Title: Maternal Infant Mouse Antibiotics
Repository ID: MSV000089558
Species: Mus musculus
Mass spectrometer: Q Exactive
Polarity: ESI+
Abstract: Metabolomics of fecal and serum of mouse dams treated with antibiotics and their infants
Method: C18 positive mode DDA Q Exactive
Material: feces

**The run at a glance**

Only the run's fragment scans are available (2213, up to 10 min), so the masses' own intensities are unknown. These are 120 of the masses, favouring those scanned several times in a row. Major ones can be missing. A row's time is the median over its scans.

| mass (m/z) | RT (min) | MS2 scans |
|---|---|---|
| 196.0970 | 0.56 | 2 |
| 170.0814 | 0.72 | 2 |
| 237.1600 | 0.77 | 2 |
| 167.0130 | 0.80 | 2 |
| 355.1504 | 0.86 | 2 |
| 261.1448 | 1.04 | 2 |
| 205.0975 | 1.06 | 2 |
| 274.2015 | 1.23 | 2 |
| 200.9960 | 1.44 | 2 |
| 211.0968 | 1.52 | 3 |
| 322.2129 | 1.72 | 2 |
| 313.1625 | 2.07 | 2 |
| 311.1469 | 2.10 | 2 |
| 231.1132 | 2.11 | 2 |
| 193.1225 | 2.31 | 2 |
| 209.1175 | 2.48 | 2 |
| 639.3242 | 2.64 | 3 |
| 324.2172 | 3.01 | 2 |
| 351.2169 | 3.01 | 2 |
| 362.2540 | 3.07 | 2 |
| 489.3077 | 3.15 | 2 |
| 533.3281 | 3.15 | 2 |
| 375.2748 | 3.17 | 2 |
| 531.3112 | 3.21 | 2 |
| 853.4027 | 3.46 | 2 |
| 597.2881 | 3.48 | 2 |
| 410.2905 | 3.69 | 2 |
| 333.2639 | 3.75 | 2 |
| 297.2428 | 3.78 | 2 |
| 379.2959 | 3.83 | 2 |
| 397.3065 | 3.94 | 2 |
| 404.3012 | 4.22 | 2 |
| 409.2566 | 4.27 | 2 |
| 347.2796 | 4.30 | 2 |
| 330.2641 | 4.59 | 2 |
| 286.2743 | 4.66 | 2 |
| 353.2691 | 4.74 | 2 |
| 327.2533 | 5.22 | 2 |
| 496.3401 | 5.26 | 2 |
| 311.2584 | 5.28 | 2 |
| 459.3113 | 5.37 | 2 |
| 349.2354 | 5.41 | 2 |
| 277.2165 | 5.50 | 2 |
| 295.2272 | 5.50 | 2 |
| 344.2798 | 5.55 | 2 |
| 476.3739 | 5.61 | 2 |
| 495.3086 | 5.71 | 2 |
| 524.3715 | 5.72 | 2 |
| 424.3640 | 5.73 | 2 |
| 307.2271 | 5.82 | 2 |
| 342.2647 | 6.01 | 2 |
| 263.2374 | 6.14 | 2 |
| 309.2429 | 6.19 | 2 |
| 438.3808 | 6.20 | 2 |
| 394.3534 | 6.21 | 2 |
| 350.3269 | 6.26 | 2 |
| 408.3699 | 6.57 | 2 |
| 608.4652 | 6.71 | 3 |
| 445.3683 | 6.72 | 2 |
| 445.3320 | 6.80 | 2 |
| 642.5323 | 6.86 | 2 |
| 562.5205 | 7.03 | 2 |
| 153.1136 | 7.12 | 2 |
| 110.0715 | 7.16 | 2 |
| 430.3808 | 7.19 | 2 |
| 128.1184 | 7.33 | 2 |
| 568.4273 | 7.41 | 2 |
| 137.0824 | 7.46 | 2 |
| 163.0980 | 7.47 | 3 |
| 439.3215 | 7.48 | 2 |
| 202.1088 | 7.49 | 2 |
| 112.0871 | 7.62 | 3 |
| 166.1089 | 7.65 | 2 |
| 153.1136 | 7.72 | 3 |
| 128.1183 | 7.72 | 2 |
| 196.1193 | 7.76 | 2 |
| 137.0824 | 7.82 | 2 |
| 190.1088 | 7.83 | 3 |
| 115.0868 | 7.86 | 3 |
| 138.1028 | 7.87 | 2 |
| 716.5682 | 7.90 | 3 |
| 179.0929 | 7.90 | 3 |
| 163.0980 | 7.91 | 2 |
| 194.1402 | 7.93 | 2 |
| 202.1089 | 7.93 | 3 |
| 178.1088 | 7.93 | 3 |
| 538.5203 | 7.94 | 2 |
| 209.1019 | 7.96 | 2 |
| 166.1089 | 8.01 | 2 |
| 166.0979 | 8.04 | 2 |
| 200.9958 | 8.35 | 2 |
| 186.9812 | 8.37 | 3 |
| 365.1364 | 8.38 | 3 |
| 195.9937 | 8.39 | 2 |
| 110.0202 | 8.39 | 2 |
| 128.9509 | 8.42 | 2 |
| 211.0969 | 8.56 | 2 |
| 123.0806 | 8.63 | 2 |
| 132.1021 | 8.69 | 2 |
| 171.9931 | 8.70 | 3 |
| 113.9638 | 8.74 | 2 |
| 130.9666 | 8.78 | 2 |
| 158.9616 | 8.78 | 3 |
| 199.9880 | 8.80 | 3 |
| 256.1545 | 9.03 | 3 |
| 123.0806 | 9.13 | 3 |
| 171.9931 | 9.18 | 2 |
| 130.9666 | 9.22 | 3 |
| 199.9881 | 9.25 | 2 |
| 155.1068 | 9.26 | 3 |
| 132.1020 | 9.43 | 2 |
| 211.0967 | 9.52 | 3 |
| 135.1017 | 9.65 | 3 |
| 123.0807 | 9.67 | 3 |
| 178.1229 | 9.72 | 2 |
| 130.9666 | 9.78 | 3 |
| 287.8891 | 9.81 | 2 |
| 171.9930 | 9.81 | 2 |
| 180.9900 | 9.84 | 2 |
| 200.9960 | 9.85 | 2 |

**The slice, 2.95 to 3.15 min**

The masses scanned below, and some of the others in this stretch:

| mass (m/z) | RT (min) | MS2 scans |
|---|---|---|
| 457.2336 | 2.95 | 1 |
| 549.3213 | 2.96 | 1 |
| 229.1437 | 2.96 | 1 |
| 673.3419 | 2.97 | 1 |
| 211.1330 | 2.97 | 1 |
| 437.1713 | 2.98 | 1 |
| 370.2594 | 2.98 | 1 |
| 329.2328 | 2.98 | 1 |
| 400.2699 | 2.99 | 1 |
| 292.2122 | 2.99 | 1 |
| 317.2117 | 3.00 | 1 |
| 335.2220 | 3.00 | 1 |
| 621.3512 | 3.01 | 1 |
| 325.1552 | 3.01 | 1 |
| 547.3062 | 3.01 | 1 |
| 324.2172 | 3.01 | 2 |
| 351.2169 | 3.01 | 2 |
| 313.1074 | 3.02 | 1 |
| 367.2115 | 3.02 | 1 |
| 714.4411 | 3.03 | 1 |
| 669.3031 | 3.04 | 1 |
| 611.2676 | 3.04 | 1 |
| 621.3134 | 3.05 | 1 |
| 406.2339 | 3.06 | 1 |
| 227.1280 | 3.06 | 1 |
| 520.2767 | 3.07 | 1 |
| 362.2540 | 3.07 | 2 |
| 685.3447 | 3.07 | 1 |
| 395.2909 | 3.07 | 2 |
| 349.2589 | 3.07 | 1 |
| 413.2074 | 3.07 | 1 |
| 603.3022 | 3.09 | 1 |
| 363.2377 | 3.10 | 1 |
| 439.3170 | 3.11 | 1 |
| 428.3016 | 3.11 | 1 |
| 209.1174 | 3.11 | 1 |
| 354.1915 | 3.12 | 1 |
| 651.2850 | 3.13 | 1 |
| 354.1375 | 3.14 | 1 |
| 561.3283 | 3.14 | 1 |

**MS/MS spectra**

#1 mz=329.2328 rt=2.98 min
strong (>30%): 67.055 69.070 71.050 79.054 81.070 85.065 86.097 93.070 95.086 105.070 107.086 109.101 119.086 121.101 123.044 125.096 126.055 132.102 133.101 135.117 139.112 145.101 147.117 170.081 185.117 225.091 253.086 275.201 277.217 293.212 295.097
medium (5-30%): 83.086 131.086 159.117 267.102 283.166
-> Losses from the precursor: 2 H2O to 293.212, 3 H2O to 275.201. Small ions: 139.112 C9H15O+, 135.117 C10H15+, 126.055 C6H8NO2+, 125.096 C8H13O+, 123.044 C7H7O2+, 119.086 C9H11+, 109.101 C8H13+, 107.086 C8H11+, 105.070 C8H9+, 95.086 C7H11+, 93.070 C7H9+, 86.097 C5H12N+, 85.065 C5H9O+, 83.086 C6H11+, 81.070 C6H9+, 79.054 C6H7+, 71.050 C4H7O+, 69.070 C5H9+, 67.055 C5H7+. Commonly read as 86.097 (leucine or isoleucine immonium), though other structures fit. Formula: undetermined. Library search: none.

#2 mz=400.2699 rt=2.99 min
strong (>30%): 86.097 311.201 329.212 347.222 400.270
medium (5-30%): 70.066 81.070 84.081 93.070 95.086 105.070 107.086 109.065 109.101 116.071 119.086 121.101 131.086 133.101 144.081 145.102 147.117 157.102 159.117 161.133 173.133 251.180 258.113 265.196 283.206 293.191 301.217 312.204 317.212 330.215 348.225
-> Composition C21H38NO6+; not identified further. Class: Steroids and steroid derivatives.
Peaks:
81.070 = C6H9+
93.070 = C7H9+
95.086 = C7H11+
105.070 = C8H9+
107.086 = C8H11+
109.065 = C7H9O+
109.101 = C8H13+
119.086 = C9H11+
131.086 = C10H11+
133.101 = C10H13+
145.102 = C11H13+
147.117 = C11H15+
157.102 = C12H13+
159.117 = C12H15+
161.133 = C12H17+
173.133 = C13H17+
251.180 = C19H23+
265.196 = C20H25+
283.206 = C20H27O+
301.217 = C20H29O2+
311.201 = C21H27O2+
317.212 = C20H29O3+
329.212 = C21H29O3+
347.222 = C21H31O4+ (loss of 2 H2O + NH3)
400.270 = precursor

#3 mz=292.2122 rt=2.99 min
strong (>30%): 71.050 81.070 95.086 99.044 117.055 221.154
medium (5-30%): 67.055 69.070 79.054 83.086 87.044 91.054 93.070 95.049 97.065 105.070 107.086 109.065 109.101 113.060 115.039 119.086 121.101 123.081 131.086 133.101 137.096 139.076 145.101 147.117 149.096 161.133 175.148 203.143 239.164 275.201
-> A weak lead: FA 14:1;O3, C14H26O5, [M+NH4]+.
Peaks:
67.055 = C5H7+
69.070 = C5H9+
71.050 = C4H7O+
79.054 = C6H7+
81.070 = C6H9+
83.086 = C6H11+
87.044 = C4H7O2+
91.054 = C7H7+
93.070 = C7H9+
95.049 = C6H7O+
95.086 = C7H11+
97.065 = C6H9O+
99.044 = C5H7O2+
105.070 = C8H9+
107.086 = C8H11+
109.065 = C7H9O+
109.101 = C8H13+
113.060 = C6H9O2+
115.039 = C5H7O3+
117.055 = C5H9O3+
119.086 = C9H11+
123.081 = C8H11O+
131.086 = C10H11+
133.101 = C10H13+
137.096 = C9H13O+
139.076 = C8H11O2+
145.101 = C11H13+
147.117 = C11H15+
149.096 = C10H13O+
161.133 = C12H17+
175.148 = C13H19+
203.143 = C14H19O+
221.154 = C14H21O2+
239.164 = C14H23O3+ (loss of 2 H2O + NH3)

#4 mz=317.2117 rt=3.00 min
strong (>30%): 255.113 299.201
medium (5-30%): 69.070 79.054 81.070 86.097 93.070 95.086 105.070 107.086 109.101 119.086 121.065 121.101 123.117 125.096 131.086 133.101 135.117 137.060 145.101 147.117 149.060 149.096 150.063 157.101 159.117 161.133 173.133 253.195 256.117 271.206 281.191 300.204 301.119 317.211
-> Losses from the precursor: H2O to 299.201, CH2O2 + H2O to 253.195. Small ions: 173.133 C13H17+, 161.133 C12H17+, 159.117 C12H15+, 157.101 C12H13+, 149.096 C10H13O+, 147.117 C11H15+, 145.101 C11H13+, 137.060 C8H9O2+, 135.117 C10H15+, 133.101 C10H13+, 131.086 C10H11+, 125.096 C8H13O+, 123.117 C9H15+, 121.065 C8H9O+, 119.086 C9H11+, 109.101 C8H13+, 107.086 C8H11+, 105.070 C8H9+, 95.086 C7H11+, 93.070 C7H9+, 86.097 C5H12N+, 81.070 C6H9+, 79.054 C6H7+, 69.070 C5H9+. Formula: undetermined. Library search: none.

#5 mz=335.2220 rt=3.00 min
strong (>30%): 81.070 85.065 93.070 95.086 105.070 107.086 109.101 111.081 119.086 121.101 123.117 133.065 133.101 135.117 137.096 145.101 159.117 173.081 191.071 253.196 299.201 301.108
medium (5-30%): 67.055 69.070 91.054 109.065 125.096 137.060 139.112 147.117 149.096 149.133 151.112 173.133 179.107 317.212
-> Composition C20H31O4+; not identified further.
Peaks:
67.055 = C5H7+
69.070 = C5H9+
81.070 = C6H9+
85.065 = C5H9O+
91.054 = C7H7+
93.070 = C7H9+
95.086 = C7H11+
105.070 = C8H9+
107.086 = C8H11+
109.065 = C7H9O+
109.101 = C8H13+
111.081 = C7H11O+
119.086 = C9H11+
123.117 = C9H15+
125.096 = C8H13O+
133.065 = C9H9O+
133.101 = C10H13+
135.117 = C10H15+
137.060 = C8H9O2+
137.096 = C9H13O+
139.112 = C9H15O+
145.101 = C11H13+
147.117 = C11H15+
149.096 = C10H13O+
149.133 = C11H17+
151.112 = C10H15O+
159.117 = C12H15+
173.081 = C8H13O4+
173.133 = C13H17+
179.107 = C11H15O2+
191.071 = C11H11O3+
253.196 = C19H25+
299.201 = C20H27O2+ (loss of 2 H2O)
317.212 = C20H29O3+ (loss of H2O)

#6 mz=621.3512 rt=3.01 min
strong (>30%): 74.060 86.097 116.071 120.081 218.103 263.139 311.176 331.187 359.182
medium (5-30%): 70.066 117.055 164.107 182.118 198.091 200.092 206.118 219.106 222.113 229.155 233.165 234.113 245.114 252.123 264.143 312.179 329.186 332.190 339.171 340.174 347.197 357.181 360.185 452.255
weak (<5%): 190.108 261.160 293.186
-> Small ions: 164.107 C10H14NO+, 120.081 C8H10N+, 117.055 C5H9O3+, 116.071 C5H10NO2+, 86.097 C5H12N+, 74.060 C3H8NO+, 70.066 C4H8N+. Commonly read as 120.081 (phenylalanine immonium), 86.097 (leucine or isoleucine immonium), though other structures fit. Formula candidates: C31H49N4O9+ 0.10. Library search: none.

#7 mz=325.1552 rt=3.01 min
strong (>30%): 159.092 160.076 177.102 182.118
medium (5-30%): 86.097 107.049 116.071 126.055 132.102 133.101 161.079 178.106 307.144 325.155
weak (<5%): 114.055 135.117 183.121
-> Tentatively O=C(CCc1ccc(O)cc1)NCCc1c[nH]c2ccc(O)cc12 (C19H20N2O3, [M+H]+). Class: Indoles and derivatives.
Structure candidates for C19H20N2O3 [M+H]+, most likely first:
O=C(CCc1ccc(O)cc1)NCCc1c[nH]c2ccc(O)cc12: 0.56
something else: 0.44
Peaks:
86.097 = C5H12N+
107.049 = C7H7O+
114.055 = C5H8NO2+
116.071 = C5H10NO2+
126.055 = C6H8NO2+
132.102 = C6H14NO2+
133.101 = C10H13+
135.117 = C10H15+
159.092 = C10H11N2+
160.076 = C10H10NO+
177.102 = C10H13N2O+
182.118 = C10H16NO2+
307.144 = C19H19N2O2+ (loss of H2O)
325.155 = precursor

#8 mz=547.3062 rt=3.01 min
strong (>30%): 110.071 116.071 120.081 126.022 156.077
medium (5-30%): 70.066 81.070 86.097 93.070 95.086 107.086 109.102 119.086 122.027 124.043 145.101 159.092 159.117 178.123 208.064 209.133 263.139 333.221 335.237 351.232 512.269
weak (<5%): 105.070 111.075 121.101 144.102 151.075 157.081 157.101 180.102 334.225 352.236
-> Ion formula probably C26H47N2O8S+.
Structure candidates for C26H43NO8S [M+NH4]+, most likely first:
CC(C=CC(=O)NCCS(=O)(=O)O)C1CCC2C3C(O)C(O)C4CC(O)CCC4(C)C3CC(O)C12C: 0.14
something else: 0.86
Peaks:
70.066 = C4H8N+
81.070 = C6H9+
86.097 = C5H12N+
93.070 = C7H9+
95.086 = C7H11+
105.070 = C8H9+
107.086 = C8H11+
109.102 = C8H13+
116.071 = C5H10NO2+
119.086 = C9H11+
120.081 = C8H10N+
122.027 = C3H8NO2S+
124.043 = C3H10NO2S+
126.022 = C2H8NO3S+
144.102 = C7H14NO2+
145.101 = C11H13+
151.075 = C9H11O2+
157.101 = C12H13+
159.092 = C10H11N2+
159.117 = C12H15+
178.123 = C11H16NO+
180.102 = C10H14NO2+
208.064 = C7H14NO4S+
263.139 = C14H19N2O3+
512.269 = C26H42NO7S+ (loss of H2O + NH3)

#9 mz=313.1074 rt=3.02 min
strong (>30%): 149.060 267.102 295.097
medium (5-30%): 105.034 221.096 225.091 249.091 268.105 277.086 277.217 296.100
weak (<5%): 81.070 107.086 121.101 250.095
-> Composition C18H17O5+; not identified further.
Peaks:
81.070 = C6H9+
105.034 = C7H5O+
107.086 = C8H11+
149.060 = C9H9O2+
221.096 = C16H13O+ (loss of C2H4O4)
225.091 = C15H13O2+ (loss of C3H4O3)
249.091 = C17H13O2+ (loss of CH2O2 + H2O)
267.102 = C17H15O3+ (loss of CH2O2)
277.086 = C18H13O3+ (loss of 2 H2O)
295.097 = C18H15O4+ (loss of H2O)

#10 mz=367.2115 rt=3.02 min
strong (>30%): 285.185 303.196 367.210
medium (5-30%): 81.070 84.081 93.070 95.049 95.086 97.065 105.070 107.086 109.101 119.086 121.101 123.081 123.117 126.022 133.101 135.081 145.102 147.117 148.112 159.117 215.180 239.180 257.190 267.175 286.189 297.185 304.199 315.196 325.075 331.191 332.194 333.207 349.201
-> The ion is best explained as C20H31O6+.
Peaks:
81.070 = C6H9+
93.070 = C7H9+
95.049 = C6H7O+
95.086 = C7H11+
97.065 = C6H9O+
105.070 = C8H9+
107.086 = C8H11+
109.101 = C8H13+
119.086 = C9H11+
123.081 = C8H11O+
123.117 = C9H15+
133.101 = C10H13+
135.081 = C9H11O+
145.102 = C11H13+
147.117 = C11H15+
159.117 = C12H15+
215.180 = C16H23+
239.180 = C18H23+
257.190 = C18H25O+
267.175 = C19H23O+
285.185 = C19H25O2+
303.196 = C19H27O3+ (loss of CH2O2 + H2O)
331.191 = C20H27O4+ (loss of 2 H2O)
349.201 = C20H29O5+ (loss of H2O)
367.210 = precursor

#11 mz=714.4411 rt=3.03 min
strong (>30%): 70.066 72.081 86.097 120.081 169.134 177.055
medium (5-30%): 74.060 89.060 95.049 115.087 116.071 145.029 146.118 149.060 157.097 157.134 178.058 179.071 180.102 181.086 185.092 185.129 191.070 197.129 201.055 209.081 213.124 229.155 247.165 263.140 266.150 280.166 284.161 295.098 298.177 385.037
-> Small ions: 169.134 C9H17N2O+, 157.134 C8H17N2O+, 157.097 C7H13N2O2+, 146.118 C7H16NO2+, 120.081 C8H10N+, 116.071 C5H10NO2+, 115.087 C5H11N2O+, 95.049 C6H7O+, 89.060 C4H9O2+, 86.097 C5H12N+, 74.060 C3H8NO+, 72.081 C4H10N+, 70.066 C4H8N+. Commonly read as 120.081 (phenylalanine immonium), 89.060 (polyethylene glycol unit), 86.097 (leucine or isoleucine immonium), though other structures fit. Formula: undetermined. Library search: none.

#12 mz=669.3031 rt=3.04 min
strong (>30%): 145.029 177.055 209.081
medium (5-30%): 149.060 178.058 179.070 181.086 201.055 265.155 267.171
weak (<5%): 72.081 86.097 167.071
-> Ion formula probably C35H45N2O11+.
Peaks:
72.081 = C4H10N+
86.097 = C5H12N+
145.029 = C9H5O2+
149.060 = C9H9O2+
167.071 = C9H11O3+
177.055 = C10H9O3+
179.070 = C10H11O3+
181.086 = C10H13O3+
201.055 = C12H9O3+
209.081 = C11H13O4+
265.155 = C14H21N2O3+
267.171 = C14H23N2O3+

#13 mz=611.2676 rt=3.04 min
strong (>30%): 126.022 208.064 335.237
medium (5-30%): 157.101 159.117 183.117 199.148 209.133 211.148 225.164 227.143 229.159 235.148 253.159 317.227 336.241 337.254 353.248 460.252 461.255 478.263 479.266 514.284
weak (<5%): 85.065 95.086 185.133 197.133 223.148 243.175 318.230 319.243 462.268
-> Likely formula C26H43NO10S2 ([M+NH4]+, ion C26H47N2O10S2+). Class: Steroids and steroid derivatives.
Peaks:
85.065 = C5H9O+
95.086 = C7H11+
126.022 = C2H8NO3S+
157.101 = C12H13+
159.117 = C12H15+
183.117 = C14H15+
185.133 = C14H17+
197.133 = C15H17+
199.148 = C15H19+
208.064 = C7H14NO4S+
211.148 = C16H19+
225.164 = C17H21+
227.143 = C16H19O+
229.159 = C16H21O+
243.175 = C17H23O+
319.243 = C24H31+
337.254 = C24H33O+
514.284 = C26H44NO7S+ (loss of H3NO3S)

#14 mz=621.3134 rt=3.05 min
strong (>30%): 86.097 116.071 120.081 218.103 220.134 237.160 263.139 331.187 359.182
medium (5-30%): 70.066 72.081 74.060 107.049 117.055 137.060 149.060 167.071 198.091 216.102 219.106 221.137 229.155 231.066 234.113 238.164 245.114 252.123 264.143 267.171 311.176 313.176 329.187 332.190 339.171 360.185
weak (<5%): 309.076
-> Likely formula C30H44N4O10 ([M+H]+, ion C30H45N4O10+).
Peaks:
70.066 = C4H8N+
72.081 = C4H10N+
74.060 = C3H8NO+
86.097 = C5H12N+
107.049 = C7H7O+
116.071 = C5H10NO2+
117.055 = C5H9O3+
120.081 = C8H10N+
137.060 = C8H9O2+
149.060 = C9H9O2+
167.071 = C9H11O3+
198.091 = C13H12NO+
216.102 = C13H14NO2+
218.103 = C9H16NO5+
220.134 = C13H18NO2+
229.155 = C11H21N2O3+
231.066 = C13H11O4+
234.113 = C13H16NO3+
237.160 = C13H21N2O2+
245.114 = C10H17N2O5+
252.123 = C13H18NO4+
263.139 = C14H19N2O3+
267.171 = C14H23N2O3+
309.076 = C18H13O5+
311.176 = C19H23N2O2+
313.176 = C15H25N2O5+
329.187 = C19H25N2O3+
331.187 = C15H27N2O6+
339.171 = C20H23N2O3+
359.182 = C16H27N2O7+

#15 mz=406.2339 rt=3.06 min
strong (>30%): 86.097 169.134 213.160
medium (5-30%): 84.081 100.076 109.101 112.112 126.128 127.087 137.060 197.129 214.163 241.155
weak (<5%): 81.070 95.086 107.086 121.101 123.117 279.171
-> Likely formula C21H31N3O5 ([M+H]+, ion C21H32N3O5+).
Peaks:
81.070 = C6H9+
84.081 = C5H10N+
86.097 = C5H12N+
95.086 = C7H11+
100.076 = C5H10NO+
107.086 = C8H11+
109.101 = C8H13+
112.112 = C7H14N+
123.117 = C9H15+
126.128 = C8H16N+
127.087 = C6H11N2O+
137.060 = C8H9O2+
169.134 = C9H17N2O+
197.129 = C10H17N2O2+
213.160 = C11H21N2O2+
241.155 = C12H21N2O3+
279.171 = C15H23N2O3+

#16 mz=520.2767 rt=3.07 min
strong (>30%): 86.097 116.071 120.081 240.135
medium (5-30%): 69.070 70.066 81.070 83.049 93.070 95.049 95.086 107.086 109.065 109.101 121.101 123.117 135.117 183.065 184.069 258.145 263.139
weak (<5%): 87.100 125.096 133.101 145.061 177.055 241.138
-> Likely formula C25H37N5O7 ([M+H]+, ion C25H38N5O7+). Class: Carboxylic acids and derivatives.
Peaks:
69.070 = C5H9+
70.066 = C4H8N+
81.070 = C6H9+
83.049 = C5H7O+
86.097 = C5H12N+
93.070 = C7H9+
95.049 = C6H7O+
95.086 = C7H11+
107.086 = C8H11+
109.065 = C7H9O+
109.101 = C8H13+
116.071 = C5H10NO2+
120.081 = C8H10N+
123.117 = C9H15+
125.096 = C8H13O+
133.101 = C10H13+
135.117 = C10H15+
145.061 = C5H9N2O3+
177.055 = C10H9O3+
183.065 = C9H11O4+
240.135 = C11H18N3O3+
258.145 = C11H20N3O4+
263.139 = C14H19N2O3+

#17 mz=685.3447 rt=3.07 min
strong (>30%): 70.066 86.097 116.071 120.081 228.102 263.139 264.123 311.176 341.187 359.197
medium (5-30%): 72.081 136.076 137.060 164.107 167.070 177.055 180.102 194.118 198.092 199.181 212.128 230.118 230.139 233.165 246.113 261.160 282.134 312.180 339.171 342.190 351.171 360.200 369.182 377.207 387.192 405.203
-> Ion formula probably C35H49N4O10+.
Peaks:
70.066 = C4H8N+
72.081 = C4H10N+
86.097 = C5H12N+
116.071 = C5H10NO2+
120.081 = C8H10N+
136.076 = C8H10NO+
137.060 = C8H9O2+
164.107 = C10H14NO+
167.070 = C9H11O3+
177.055 = C10H9O3+
180.102 = C10H14NO2+
194.118 = C11H16NO2+
198.092 = C13H12NO+
199.181 = C11H23N2O+
212.128 = C11H18NO3+
228.102 = C14H14NO2+
230.118 = C14H16NO2+
230.139 = C11H20NO4+
233.165 = C14H21N2O+
246.113 = C14H16NO3+
261.160 = C15H21N2O2+
263.139 = C14H19N2O3+
264.123 = C14H18NO4+
282.134 = C14H20NO5+
311.176 = C19H23N2O2+
339.171 = C20H23N2O3+
341.187 = C20H25N2O3+
351.171 = C21H23N2O3+
359.197 = C20H27N2O4+
369.182 = C21H25N2O4+
377.207 = C20H29N2O5+
387.192 = C21H27N2O5+
405.203 = C21H29N2O6+

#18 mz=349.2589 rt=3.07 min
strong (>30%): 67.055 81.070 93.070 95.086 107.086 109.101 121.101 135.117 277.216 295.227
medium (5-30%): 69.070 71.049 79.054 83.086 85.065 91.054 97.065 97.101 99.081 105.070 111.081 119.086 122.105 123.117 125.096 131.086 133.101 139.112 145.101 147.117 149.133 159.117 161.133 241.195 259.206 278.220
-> Level 3: related to FA 18:1;O2, with +H2O2 (+34.0055 Da). (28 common, 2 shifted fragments) Ion C18H37O6+, neutral C18H36O6. The formula is firmer than the structure.
Peaks:
67.055 = C5H7+
69.070 = C5H9+
71.049 = C4H7O+
79.054 = C6H7+
81.070 = C6H9+
83.086 = C6H11+
85.065 = C5H9O+
91.054 = C7H7+
93.070 = C7H9+
95.086 = C7H11+
97.065 = C6H9O+
97.101 = C7H13+
105.070 = C8H9+
107.086 = C8H11+
109.101 = C8H13+
111.081 = C7H11O+
119.086 = C9H11+
123.117 = C9H15+
125.096 = C8H13O+
131.086 = C10H11+
135.117 = C10H15+
139.112 = C9H15O+
145.101 = C11H13+
147.117 = C11H15+
149.133 = C11H17+
159.117 = C12H15+
295.227 = C18H31O3+ (loss of 3 H2O)

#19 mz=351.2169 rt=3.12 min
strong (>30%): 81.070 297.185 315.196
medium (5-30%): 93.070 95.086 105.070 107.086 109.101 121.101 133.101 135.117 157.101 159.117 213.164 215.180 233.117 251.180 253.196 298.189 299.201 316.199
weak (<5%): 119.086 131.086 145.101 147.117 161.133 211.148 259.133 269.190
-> Composition C20H31O5+; not identified further.
Peaks:
81.070 = C6H9+
93.070 = C7H9+
95.086 = C7H11+
105.070 = C8H9+
107.086 = C8H11+
109.101 = C8H13+
119.086 = C9H11+
131.086 = C10H11+
133.101 = C10H13+
135.117 = C10H15+
145.101 = C11H13+
147.117 = C11H15+
157.101 = C12H13+
159.117 = C12H15+
161.133 = C12H17+
213.164 = C16H21+
215.180 = C16H23+
233.117 = C14H17O3+
251.180 = C19H23+
253.196 = C19H25+
269.190 = C19H25O+
297.185 = C20H25O2+ (loss of 3 H2O)
315.196 = C20H27O3+ (loss of 2 H2O)

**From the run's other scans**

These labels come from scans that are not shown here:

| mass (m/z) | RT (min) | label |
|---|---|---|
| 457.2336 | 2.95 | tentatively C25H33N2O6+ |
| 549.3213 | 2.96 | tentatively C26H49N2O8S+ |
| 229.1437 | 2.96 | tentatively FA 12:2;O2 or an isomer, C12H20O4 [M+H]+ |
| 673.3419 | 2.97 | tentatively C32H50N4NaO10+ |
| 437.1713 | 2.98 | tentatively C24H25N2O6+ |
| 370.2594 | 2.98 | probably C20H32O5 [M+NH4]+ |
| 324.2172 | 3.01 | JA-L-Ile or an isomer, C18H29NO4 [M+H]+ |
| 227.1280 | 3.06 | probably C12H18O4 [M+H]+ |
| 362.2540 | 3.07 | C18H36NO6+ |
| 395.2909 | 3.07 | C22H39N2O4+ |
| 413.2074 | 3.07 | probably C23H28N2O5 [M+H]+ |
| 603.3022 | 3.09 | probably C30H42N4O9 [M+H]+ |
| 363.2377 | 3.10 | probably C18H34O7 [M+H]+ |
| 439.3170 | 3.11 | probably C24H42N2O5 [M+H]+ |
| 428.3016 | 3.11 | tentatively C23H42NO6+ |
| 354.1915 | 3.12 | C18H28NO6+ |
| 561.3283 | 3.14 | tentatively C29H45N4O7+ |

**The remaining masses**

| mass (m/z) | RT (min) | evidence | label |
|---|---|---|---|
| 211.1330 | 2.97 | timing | probably [M+H-H2O]+ of the molecule that gives 229.1437 (tentatively FA 12:2;O2 or an isomer) |
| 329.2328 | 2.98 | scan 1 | no label |
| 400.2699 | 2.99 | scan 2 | C21H38NO6+ |
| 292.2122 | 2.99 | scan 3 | tentatively FA 14:1;O3, C14H26O5 [M+NH4]+ |
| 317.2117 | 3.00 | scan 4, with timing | probably [M+H-2H2O]+ of the molecule that gives 370.2594 (C20H32O5) |
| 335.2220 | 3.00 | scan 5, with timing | probably [M+H-H2O]+ of the molecule that gives 370.2594 (C20H32O5) |
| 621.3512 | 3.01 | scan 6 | no label |
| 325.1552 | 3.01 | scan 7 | tentatively O=C(CCc1ccc(O)cc1)NCCc1c[nH]c2ccc(O)cc12, C19H20N2O3 [M+H]+ |
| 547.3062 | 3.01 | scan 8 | tentatively C26H47N2O8S+ |
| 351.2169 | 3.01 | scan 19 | C20H31O5+ |
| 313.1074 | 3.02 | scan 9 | C18H17O5+ |
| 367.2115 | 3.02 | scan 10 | C20H31O6+ |
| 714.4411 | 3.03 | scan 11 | no label |
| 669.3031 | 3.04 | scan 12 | tentatively C35H45N2O11+ |
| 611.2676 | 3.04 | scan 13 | probably C26H43NO10S2 [M+NH4]+ |
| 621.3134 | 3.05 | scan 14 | probably C30H44N4O10 [M+H]+ |
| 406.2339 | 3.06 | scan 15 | probably C21H31N3O5 [M+H]+ |
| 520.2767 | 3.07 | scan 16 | probably C25H37N5O7 [M+H]+ |
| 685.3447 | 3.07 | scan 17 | tentatively C35H49N4O10+ |
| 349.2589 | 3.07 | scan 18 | C18H37O6+ |
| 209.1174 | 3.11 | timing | probably [M+H-H2O]+ of the molecule that gives 227.1280 (C12H18O4) |
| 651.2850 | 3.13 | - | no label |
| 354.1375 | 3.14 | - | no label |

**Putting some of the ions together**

- At 2.96 min, 2 masses probably come from one molecule, tentatively FA 12:2;O2 or an isomer (C12H20O4): 229.1437 [M+H]+ and 211.1330 [M+H-H2O]+.
- At 2.98 min, 3 masses probably come from one molecule, C20H32O5: 370.2594 [M+NH4]+, 335.2220 [M+H-H2O]+ and 317.2117 [M+H-2H2O]+.
- At 3.06 min, 2 masses probably come from one molecule, C12H18O4: 227.1280 [M+H]+ and 209.1174 [M+H-H2O]+.